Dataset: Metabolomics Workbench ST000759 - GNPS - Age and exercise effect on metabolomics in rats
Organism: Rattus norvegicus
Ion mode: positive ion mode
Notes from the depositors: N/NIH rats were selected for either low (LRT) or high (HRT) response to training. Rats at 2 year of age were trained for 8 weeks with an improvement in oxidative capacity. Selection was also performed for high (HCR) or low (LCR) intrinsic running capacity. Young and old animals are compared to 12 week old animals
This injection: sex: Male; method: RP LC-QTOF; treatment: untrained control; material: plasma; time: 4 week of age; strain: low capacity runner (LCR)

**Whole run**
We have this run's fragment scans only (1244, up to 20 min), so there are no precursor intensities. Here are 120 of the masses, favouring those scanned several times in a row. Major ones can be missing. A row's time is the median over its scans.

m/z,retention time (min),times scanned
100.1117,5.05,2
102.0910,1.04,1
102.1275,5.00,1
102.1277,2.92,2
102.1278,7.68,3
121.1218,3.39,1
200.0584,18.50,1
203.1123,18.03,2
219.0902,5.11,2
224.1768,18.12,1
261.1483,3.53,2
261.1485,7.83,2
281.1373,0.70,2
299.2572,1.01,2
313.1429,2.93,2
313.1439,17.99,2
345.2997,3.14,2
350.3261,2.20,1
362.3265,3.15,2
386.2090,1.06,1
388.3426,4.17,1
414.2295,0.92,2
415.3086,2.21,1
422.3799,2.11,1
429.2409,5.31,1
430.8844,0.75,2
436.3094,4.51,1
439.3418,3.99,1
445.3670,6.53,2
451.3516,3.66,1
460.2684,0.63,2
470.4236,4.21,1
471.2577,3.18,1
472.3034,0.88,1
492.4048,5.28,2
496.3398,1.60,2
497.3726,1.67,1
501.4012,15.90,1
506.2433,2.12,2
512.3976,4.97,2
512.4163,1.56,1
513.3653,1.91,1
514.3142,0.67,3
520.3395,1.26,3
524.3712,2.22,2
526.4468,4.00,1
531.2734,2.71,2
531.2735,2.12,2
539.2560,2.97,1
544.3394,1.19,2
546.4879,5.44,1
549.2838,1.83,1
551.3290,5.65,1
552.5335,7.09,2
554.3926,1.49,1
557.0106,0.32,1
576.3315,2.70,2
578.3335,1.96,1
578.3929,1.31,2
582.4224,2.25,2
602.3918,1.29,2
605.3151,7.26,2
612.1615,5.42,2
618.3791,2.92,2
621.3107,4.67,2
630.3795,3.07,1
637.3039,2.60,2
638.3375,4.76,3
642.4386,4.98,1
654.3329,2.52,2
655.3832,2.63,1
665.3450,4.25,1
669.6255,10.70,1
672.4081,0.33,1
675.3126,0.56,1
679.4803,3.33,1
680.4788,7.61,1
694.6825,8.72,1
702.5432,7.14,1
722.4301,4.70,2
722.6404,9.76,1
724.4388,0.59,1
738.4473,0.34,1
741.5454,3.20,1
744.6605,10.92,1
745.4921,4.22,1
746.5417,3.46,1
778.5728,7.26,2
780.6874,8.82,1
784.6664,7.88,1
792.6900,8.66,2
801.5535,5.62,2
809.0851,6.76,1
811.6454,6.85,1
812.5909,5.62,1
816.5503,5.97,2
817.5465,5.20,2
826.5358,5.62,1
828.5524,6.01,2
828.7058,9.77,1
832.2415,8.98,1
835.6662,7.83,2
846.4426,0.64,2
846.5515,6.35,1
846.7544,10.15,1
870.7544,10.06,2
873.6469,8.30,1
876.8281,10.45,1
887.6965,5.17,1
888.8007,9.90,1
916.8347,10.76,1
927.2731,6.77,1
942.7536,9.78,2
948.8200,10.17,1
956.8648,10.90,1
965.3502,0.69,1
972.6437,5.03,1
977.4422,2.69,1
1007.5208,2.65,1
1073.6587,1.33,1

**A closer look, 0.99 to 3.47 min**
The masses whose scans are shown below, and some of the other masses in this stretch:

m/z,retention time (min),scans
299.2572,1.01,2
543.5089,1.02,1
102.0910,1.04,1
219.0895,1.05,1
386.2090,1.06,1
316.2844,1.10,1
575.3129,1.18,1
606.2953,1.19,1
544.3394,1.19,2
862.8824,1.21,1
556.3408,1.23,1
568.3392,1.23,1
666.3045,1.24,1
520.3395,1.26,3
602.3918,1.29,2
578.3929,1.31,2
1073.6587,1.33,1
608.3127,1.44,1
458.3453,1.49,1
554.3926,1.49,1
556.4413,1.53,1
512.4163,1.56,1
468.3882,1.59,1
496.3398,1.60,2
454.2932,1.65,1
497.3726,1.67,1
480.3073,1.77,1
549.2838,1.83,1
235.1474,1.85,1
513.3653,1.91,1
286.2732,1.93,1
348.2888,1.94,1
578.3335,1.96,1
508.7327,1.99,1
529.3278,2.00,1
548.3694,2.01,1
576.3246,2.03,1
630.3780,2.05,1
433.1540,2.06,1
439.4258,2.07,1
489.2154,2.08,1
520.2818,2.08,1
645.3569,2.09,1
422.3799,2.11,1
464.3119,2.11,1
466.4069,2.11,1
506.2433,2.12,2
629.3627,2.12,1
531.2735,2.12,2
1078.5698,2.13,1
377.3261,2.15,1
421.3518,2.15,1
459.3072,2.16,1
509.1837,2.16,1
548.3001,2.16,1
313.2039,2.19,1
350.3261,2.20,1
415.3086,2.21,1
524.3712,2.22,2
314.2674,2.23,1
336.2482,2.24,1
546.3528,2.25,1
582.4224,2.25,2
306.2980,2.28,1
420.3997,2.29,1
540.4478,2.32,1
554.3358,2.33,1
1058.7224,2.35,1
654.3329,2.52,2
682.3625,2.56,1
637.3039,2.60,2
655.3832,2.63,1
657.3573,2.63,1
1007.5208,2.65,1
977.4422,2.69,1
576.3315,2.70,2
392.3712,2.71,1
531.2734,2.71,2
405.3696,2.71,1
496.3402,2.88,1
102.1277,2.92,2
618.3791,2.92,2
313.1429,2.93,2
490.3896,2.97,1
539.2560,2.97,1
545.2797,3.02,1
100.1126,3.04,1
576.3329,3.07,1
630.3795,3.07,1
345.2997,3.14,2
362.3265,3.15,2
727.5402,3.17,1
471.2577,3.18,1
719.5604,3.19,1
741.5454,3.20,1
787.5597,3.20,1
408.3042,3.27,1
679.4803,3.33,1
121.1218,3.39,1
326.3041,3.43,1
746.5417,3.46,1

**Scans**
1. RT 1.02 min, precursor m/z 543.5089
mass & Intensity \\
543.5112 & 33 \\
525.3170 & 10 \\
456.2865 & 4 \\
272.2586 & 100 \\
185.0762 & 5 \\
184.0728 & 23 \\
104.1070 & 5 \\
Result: Tentative composition C32H67N2O4+.
Peaks:
m/z 543.5112 C32H67N2O4+ precursor
m/z 272.2586 C16H34NO2+
m/z 104.1070 C5H14NO+

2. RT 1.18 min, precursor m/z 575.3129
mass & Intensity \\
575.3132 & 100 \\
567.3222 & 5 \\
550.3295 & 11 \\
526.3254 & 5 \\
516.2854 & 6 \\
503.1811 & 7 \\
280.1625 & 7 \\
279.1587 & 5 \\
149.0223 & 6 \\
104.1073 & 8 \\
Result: Small ions: 104.1073 C5H14NO+.

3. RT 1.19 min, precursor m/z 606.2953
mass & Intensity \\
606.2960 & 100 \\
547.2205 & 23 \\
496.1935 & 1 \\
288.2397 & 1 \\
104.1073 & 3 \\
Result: Tentatively the lipid LPC 22:6 (C30H50NO7P, [M+K]+). This ion alone may not settle the call.
Peaks:
m/z 606.2960 C30H50KNO7P+ precursor
m/z 547.2205 C27H41KO7P+
m/z 104.1073 C5H14NO+

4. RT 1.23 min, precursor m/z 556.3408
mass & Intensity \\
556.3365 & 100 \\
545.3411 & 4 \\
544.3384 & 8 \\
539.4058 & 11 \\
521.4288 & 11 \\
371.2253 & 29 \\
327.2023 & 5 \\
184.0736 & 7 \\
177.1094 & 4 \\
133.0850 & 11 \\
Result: Not annotated.

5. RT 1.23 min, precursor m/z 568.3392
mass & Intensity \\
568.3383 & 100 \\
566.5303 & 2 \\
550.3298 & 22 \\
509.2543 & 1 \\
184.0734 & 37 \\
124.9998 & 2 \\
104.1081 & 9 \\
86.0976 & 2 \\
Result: Appears at about the same time as scan 3, and together they fit one molecule, C30H50NO7P, as [M+K]+ there and [M+H]+ here. LPC 22:6, C30H50NO7P, [M+H]+; lysophosphatidylcholine by its class-specific fragments. The chain is known only by its carbons and double bonds.
Peaks:
m/z 568.3383 C30H51NO7P+ precursor
m/z 550.3298 C30H49NO6P+
m/z 184.0734 C5H15NO4P+
m/z 124.9998 C2H6O4P+
m/z 104.1081 C5H14NO+
m/z 86.0976 C5H12N+

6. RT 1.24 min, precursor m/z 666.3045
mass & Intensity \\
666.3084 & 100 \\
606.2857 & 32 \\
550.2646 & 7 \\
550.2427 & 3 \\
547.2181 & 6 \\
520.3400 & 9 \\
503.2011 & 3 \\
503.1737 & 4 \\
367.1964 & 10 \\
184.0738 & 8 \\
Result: Precursor loses C2H4O2 to 606.2857.

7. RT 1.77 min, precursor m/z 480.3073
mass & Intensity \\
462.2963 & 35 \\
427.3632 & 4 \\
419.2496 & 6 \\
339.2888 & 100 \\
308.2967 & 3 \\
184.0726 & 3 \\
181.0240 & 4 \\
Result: Lipid: LPE 18:1 (C23H46NO7P, [M+H]+). Double-bond position and branching are not determined.
Peaks:
m/z 462.2963 C23H45NO6P+
m/z 339.2888 C21H39O3+

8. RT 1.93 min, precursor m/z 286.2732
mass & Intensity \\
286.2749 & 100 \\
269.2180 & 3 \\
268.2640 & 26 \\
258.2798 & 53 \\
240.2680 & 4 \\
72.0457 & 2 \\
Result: Ion C17H36NO2+, likely [M+H]+ of C17H35NO2; structure open.
Peaks:
m/z 286.2749 C17H36NO2+ precursor
m/z 268.2640 C17H34NO+
m/z 258.2798 C16H36NO+
m/z 240.2680 C16H34N+

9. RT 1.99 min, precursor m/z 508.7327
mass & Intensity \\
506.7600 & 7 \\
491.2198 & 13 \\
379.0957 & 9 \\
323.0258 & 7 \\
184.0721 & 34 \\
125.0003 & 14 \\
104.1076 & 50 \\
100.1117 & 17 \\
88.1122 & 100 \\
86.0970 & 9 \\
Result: Small ions: 104.1076 C5H14NO+, 100.1117 C6H14N+, 88.1122 C5H14N+, 86.0970 C5H12N+.

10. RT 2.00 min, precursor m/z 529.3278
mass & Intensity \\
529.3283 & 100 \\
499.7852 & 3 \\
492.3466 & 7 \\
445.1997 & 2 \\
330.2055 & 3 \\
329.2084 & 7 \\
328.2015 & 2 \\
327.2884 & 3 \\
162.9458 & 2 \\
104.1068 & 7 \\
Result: Small ions: 104.1068 C5H14NO+.

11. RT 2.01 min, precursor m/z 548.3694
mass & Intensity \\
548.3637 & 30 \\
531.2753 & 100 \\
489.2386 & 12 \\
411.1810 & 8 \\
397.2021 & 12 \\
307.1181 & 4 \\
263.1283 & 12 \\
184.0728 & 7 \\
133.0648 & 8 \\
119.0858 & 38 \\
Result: The ion is C28H55NO7P+.

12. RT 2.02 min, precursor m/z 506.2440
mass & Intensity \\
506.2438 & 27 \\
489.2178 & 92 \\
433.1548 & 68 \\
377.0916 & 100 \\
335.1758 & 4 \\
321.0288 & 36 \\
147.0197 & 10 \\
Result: Ion C23H42NO7P2+, likely [M+NH4]+ of C23H38O7P2; structure open.
Peaks:
m/z 506.2438 C23H42NO7P2+ precursor
m/z 489.2178 C23H39O7P2+
m/z 433.1548 C19H31O7P2+
m/z 377.0916 C15H23O7P2+
m/z 321.0288 C11H15O7P2+
Ranked candidates for C23H38O7P2 [M+NH4]+:
18% CC(C)(C)c1cc(C(C)(C)C)c(OP2OCC3(CO2)COP(=O)(O)OC3)c(C(C)(C)C)c1 (in silico)
82% not listed

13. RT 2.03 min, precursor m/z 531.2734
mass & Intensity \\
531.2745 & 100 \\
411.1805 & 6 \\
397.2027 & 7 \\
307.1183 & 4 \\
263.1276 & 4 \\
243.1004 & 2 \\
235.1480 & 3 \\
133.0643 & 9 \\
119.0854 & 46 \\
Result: Tentative composition C33H39O6+. This ion alone may not settle the call.
Peaks:
m/z 531.2745 C33H39O6+ precursor
m/z 411.1805 C24H27O6+
m/z 397.2027 C24H29O5+
m/z 307.1183 C16H19O6+
m/z 263.1276 C15H19O4+
m/z 235.1480 C18H19+
m/z 133.0643 C9H9O+
m/z 119.0854 C9H11+

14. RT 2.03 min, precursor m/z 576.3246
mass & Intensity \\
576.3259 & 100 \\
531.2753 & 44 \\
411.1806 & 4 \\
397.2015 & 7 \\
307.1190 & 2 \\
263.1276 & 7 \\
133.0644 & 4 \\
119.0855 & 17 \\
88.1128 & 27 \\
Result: Small ions: 119.0855 C9H11+, 88.1128 C5H14N+.

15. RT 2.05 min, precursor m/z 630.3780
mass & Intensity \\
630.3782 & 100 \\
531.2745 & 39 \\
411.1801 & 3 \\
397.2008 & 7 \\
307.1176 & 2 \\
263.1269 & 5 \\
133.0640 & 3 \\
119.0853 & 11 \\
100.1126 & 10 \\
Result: Small ions: 119.0853 C9H11+, 100.1126 C6H14N+. Ranked ion formulas (unconfirmed): C39H52NO6+, score 0.23; C32H57NO9P+, score 0.10.

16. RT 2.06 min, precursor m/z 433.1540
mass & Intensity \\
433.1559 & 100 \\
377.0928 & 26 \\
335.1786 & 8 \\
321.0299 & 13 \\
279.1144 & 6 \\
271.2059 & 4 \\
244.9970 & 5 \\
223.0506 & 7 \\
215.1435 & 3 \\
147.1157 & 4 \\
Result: Precursor loses C4H8 to 377.0928, H3PO4 to 335.1786. Ranked ion formulas (unconfirmed): C24H27NaO4P+, score 0.11.

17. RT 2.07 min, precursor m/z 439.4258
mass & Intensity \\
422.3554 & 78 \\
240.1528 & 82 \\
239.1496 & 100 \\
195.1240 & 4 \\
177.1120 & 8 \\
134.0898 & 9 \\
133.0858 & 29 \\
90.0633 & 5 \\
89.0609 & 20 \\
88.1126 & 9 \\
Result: Small ions: 89.0609 C4H9O2+, 88.1126 C5H14N+.

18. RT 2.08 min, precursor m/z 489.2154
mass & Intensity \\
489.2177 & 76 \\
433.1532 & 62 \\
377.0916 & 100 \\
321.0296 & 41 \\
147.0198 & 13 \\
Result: Elutes with scan 12, and together they fit one molecule, C23H38O7P2, as [M+NH4]+ there and [M+H]+ here. That would make the ion C23H39O7P2+.
Peaks:
m/z 489.2177 C23H39O7P2+ precursor
m/z 433.1532 C19H31O7P2+
m/z 377.0916 C15H23O7P2+
m/z 321.0296 C11H15O7P2+
m/z 147.0198 C5H8O3P+

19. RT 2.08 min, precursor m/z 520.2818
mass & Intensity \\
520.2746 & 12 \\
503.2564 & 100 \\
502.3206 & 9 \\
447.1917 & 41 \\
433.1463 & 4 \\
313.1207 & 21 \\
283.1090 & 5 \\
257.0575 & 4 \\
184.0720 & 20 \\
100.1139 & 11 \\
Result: Precursor loses NH3 to 503.2564. Ranked ion formulas (unconfirmed): C30H38N3O5+, score 0.24.

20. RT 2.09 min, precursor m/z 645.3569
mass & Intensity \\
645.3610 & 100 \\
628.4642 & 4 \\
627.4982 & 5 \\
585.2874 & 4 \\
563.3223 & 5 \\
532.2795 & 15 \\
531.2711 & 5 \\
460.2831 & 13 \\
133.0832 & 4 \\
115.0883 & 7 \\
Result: Unassigned.

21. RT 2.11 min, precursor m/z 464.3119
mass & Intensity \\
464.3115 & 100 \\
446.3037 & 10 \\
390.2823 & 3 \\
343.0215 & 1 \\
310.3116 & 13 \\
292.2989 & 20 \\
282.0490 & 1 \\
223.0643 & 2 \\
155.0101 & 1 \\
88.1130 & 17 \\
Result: Lipid LPE O-18:2 (C23H46NO6P, [M+H]+); chains and positions are not fixed.
Peaks:
m/z 464.3115 C23H47NO6P+ precursor
m/z 446.3037 C23H45NO5P+
m/z 310.3116 C20H40NO+
m/z 292.2989 C20H38N+
m/z 155.0101 C3H8O5P+
m/z 88.1130 C5H14N+

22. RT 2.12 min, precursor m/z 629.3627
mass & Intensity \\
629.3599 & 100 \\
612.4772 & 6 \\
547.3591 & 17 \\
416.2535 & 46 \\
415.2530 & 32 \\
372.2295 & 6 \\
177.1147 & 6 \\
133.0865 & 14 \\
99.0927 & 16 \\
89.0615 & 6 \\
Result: Small ions: 133.0865 C6H13O3+, 99.0927 C5H11N2+.

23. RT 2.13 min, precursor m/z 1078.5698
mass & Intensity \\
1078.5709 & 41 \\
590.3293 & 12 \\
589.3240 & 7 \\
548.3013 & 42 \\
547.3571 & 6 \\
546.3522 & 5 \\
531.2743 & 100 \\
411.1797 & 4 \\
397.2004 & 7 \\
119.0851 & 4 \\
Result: Tentative composition C66H80NO12+. This ion alone may not settle the call. Some main peaks are unassigned, so the spectrum may be mixed.

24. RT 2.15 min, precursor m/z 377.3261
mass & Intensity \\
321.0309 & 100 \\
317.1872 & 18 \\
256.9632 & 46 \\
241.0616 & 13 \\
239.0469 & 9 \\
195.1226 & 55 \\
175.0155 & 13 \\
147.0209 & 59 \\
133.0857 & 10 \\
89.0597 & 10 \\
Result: Tentative composition C21H45O5+.

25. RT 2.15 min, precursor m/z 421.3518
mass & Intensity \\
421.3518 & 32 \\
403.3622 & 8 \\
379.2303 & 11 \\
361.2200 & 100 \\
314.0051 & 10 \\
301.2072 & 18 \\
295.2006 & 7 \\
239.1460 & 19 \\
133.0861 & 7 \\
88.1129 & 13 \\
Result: Tentative composition C23H49O6+. A better scan would help confirm this.

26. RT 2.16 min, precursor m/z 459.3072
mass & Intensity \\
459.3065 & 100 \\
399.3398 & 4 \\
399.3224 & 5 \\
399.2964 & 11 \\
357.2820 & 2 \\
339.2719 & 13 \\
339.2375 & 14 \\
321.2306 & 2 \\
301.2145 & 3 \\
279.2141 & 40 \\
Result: Tentative composition C23H48KO6+. This ion alone may not settle the call.

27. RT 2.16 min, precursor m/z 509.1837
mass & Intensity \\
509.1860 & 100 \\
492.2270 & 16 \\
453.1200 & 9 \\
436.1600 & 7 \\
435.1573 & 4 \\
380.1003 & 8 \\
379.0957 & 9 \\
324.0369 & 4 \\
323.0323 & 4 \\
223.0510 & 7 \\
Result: Precursor loses C4H8 to 453.1200.

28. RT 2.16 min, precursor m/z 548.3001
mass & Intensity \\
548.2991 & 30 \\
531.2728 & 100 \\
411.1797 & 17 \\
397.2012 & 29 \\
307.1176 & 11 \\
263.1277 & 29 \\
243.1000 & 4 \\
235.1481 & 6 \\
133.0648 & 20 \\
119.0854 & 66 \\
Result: Ion C33H42NO6+, likely [M+NH4]+ of C33H38O6; structure open.
Peaks:
m/z 548.2991 C33H42NO6+ precursor
m/z 531.2728 C33H39O6+
m/z 411.1797 C24H27O6+
m/z 397.2012 C24H29O5+
m/z 307.1176 C16H19O6+
m/z 263.1277 C15H19O4+
m/z 235.1481 C18H19+
m/z 133.0648 C9H9O+
m/z 119.0854 C9H11+

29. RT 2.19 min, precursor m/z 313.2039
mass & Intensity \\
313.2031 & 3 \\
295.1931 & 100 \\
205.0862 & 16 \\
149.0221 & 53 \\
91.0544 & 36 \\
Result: Precursor loses H2O to 295.1931. Small ions: 91.0544 C7H7+.

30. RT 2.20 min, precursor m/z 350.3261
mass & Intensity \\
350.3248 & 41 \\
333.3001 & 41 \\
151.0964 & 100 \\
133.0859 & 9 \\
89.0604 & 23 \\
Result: [M+NH4]+ of C19H40O4; a weak lead is 2-[2-(2-tridecoxyethoxy)ethoxy]ethanol, CCCCCCCCCCCCCOCCOCCOCCO or something close to it. Class: Organooxygen compounds.
Peaks:
m/z 350.3248 C19H44NO4+ precursor
m/z 333.3001 C19H41O4+
m/z 151.0964 C6H15O4+

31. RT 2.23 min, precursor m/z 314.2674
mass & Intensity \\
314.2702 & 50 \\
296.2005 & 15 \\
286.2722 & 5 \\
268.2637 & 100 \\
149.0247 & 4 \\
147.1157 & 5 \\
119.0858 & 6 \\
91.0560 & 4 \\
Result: Ion C18H36NO3+, likely [M+H]+ of C18H35NO3; structure open.
Peaks:
m/z 314.2702 C18H36NO3+ precursor
m/z 268.2637 C17H34NO+
m/z 119.0858 C9H11+

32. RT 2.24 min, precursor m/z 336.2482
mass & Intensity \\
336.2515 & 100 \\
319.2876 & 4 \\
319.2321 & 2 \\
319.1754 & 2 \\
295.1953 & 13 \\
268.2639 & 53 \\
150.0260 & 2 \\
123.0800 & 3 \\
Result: Elutes with scan 31, and the two masses fit one molecule, C18H35NO3, as [M+H]+ there and [M+Na]+ here. The ion is then C18H35NNaO3+.
Peaks:
m/z 336.2515 C18H35NNaO3+ precursor
m/z 268.2639 C17H34NO+
m/z 123.0800 C8H11O+

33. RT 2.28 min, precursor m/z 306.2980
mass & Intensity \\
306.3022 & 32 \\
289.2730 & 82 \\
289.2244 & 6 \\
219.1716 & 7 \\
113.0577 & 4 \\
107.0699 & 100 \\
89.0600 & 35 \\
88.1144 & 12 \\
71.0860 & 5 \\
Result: Ion C17H40NO3+, likely [M+NH4]+ of C17H36O3; structure open. Class: Organooxygen compounds.
Peaks:
m/z 306.3022 C17H40NO3+ precursor
m/z 289.2730 C17H37O3+
m/z 107.0699 C4H11O3+
m/z 71.0860 C5H11+
Ranked candidates for C17H36O3 [M+NH4]+:
44% 2-(2-tridecoxyethoxy)ethanol, CCCCCCCCCCCCCOCCOCCO
3% 2-[2-(11-methyldodecoxy)ethoxy]ethanol, CC(C)CCCCCCCCCCOCCOCCO
53% not listed

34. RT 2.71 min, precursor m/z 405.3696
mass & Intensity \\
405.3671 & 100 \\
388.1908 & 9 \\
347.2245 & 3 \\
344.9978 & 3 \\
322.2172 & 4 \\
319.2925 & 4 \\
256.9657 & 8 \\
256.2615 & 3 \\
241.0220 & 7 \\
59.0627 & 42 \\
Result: Tentative composition C22H49N2O4+. This ion alone may not settle the call.

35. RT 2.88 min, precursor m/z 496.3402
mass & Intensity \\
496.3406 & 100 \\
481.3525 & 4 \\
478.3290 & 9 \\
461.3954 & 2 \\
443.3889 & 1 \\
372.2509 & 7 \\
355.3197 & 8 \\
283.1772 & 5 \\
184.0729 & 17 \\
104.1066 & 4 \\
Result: The ion is C24H51NO7P+. Class: Glycerophospholipids. A better scan would help confirm this.
Peaks:
m/z 496.3406 C24H51NO7P+ precursor
m/z 478.3290 C24H49NO6P+
m/z 372.2509 C16H39NO6P+
m/z 355.3197 C22H43O3+
m/z 184.0729 C5H15NO4P+
m/z 104.1066 C5H14NO+

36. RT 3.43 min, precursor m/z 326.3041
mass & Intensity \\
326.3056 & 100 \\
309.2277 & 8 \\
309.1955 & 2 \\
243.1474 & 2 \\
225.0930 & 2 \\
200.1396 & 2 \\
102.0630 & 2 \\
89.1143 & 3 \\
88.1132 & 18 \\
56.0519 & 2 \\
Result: The ion is C20H40NO2+.

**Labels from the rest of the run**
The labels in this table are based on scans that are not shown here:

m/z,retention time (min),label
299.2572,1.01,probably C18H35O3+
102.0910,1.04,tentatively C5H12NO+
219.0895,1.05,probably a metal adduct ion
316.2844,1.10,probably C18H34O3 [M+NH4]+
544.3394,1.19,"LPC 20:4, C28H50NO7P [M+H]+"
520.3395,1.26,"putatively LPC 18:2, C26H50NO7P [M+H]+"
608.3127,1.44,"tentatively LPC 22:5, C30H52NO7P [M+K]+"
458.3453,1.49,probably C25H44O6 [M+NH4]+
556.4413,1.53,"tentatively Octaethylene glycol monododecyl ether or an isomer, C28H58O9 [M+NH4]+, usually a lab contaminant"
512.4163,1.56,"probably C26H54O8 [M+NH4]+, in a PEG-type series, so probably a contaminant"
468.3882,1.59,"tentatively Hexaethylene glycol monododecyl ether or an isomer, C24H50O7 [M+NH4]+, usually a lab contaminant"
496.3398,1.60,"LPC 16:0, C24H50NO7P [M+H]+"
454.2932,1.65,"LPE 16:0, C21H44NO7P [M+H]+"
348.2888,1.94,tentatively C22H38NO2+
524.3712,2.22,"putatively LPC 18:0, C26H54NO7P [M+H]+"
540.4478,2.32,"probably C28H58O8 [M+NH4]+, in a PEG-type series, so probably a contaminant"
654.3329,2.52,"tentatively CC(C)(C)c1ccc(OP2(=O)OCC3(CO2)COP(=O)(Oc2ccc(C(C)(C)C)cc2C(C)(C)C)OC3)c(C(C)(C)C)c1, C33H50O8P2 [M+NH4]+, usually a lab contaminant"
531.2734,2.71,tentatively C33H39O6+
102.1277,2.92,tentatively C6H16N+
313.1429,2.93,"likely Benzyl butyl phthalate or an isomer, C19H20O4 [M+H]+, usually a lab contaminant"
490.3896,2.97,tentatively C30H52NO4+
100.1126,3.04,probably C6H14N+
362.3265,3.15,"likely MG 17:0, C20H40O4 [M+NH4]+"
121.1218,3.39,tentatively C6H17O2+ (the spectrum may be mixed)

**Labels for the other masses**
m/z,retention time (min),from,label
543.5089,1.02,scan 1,tentatively C32H67N2O4+
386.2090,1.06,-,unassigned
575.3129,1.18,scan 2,unassigned
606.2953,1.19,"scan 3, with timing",probably [M+K]+ of the molecule that gives 568.3392 (LPC 22:6)
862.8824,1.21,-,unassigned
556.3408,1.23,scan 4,unassigned
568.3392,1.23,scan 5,"LPC 22:6, C30H50NO7P [M+H]+"
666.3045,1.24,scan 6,unassigned
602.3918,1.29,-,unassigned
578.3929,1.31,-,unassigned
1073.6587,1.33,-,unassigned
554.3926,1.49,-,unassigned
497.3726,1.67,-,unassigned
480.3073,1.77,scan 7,"LPE 18:1, C23H46NO7P [M+H]+"
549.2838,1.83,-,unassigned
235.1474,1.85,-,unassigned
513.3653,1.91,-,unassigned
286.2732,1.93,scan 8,probably C17H35NO2 [M+H]+
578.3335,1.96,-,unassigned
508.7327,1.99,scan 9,unassigned
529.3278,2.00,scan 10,unassigned
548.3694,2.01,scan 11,probably C28H55NO7P+
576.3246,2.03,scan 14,unassigned
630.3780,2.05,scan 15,unassigned
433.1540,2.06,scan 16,unassigned
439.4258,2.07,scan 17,unassigned
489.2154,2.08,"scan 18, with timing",probably [M+H]+ of the molecule that gives 506.2433 (C23H38O7P2)
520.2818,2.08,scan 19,unassigned
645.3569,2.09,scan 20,unassigned
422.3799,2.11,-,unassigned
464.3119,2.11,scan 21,"LPE O-18:2, C23H46NO6P [M+H]+"
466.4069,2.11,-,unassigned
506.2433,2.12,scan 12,probably C23H38O7P2 [M+NH4]+
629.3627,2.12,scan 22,unassigned
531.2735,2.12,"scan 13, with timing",probably [M+H]+ of the molecule that gives 548.3001 (C33H38O6)
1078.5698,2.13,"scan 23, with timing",probably [2M+NH4]+ of the molecule that gives 548.3001 (C33H38O6)
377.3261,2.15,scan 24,tentatively C21H45O5+
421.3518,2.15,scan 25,tentatively C23H49O6+
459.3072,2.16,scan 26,tentatively C23H48KO6+
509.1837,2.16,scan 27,unassigned
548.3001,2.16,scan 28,probably C33H38O6 [M+NH4]+
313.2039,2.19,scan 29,unassigned
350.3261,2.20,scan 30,"tentatively 2-[2-(2-tridecoxyethoxy)ethoxy]ethanol or an isomer, C19H40O4 [M+NH4]+, usually a lab contaminant"
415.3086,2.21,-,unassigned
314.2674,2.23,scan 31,probably C18H35NO3 [M+H]+
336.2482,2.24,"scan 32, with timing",probably [M+Na]+ of the molecule that gives 314.2674 (C18H35NO3)
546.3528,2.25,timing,probably [M+Na]+ of the molecule that gives 524.3712 (putatively LPC 18:0)
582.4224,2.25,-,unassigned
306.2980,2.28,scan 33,"probably C17H36O3 [M+NH4]+, in a PEG-type series, so probably a contaminant"
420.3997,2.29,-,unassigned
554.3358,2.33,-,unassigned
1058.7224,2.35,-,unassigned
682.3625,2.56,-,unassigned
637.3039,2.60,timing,"probably [M+H]+ of the molecule that gives 654.3329 (C33H50O8P2), usually a lab contaminant"
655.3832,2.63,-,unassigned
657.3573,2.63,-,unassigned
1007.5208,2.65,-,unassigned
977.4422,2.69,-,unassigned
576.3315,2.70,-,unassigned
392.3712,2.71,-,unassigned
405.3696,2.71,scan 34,tentatively C22H49N2O4+
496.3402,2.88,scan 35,probably C24H51NO7P+
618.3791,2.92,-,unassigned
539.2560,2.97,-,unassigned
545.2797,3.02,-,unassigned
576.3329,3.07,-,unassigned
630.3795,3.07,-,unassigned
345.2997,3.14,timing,probably [M+H]+ of the molecule that gives 362.3265 (likely MG 17:0)
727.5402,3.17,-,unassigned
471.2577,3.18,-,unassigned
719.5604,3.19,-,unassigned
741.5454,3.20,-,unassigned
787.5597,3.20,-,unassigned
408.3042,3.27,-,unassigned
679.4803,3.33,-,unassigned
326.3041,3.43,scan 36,probably C20H40NO2+
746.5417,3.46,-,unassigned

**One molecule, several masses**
- At 1.23 min, 2 masses probably come from one molecule, LPC 22:6 (C30H50NO7P): 568.3392 [M+H]+ and 606.2953 [M+K]+.
- At 2.12 min, 2 masses probably come from one molecule, C23H38O7P2: 506.2433 [M+NH4]+ and 489.2154 [M+H]+.
- At 2.16 min, 3 masses probably come from one molecule, C33H38O6: 548.3001 [M+NH4]+, 531.2735 [M+H]+ and 1078.5698 [2M+NH4]+.
- At 2.22 min, 2 masses probably come from one molecule, putatively LPC 18:0 (C26H54NO7P): 524.3712 [M+H]+ and 546.3528 [M+Na]+.
- At 2.23 min, 2 masses probably come from one molecule, C18H35NO3: 314.2674 [M+H]+ and 336.2482 [M+Na]+.
- At 2.52 min, 2 masses probably come from one molecule, tentatively CC(C)(C)c1ccc(OP2(=O)OCC3(CO2)COP(=O)(Oc2ccc(C(C)(C)C)cc2C(C)(C)C)OC3)c(C(C)(C)C)c1 (C33H50O8P2), usually a lab contaminant: 654.3329 [M+NH4]+ and 637.3039 [M+H]+.
- At 3.15 min, 2 masses probably come from one molecule, likely MG 17:0 (C20H40O4): 362.3265 [M+NH4]+ and 345.2997 [M+H]+.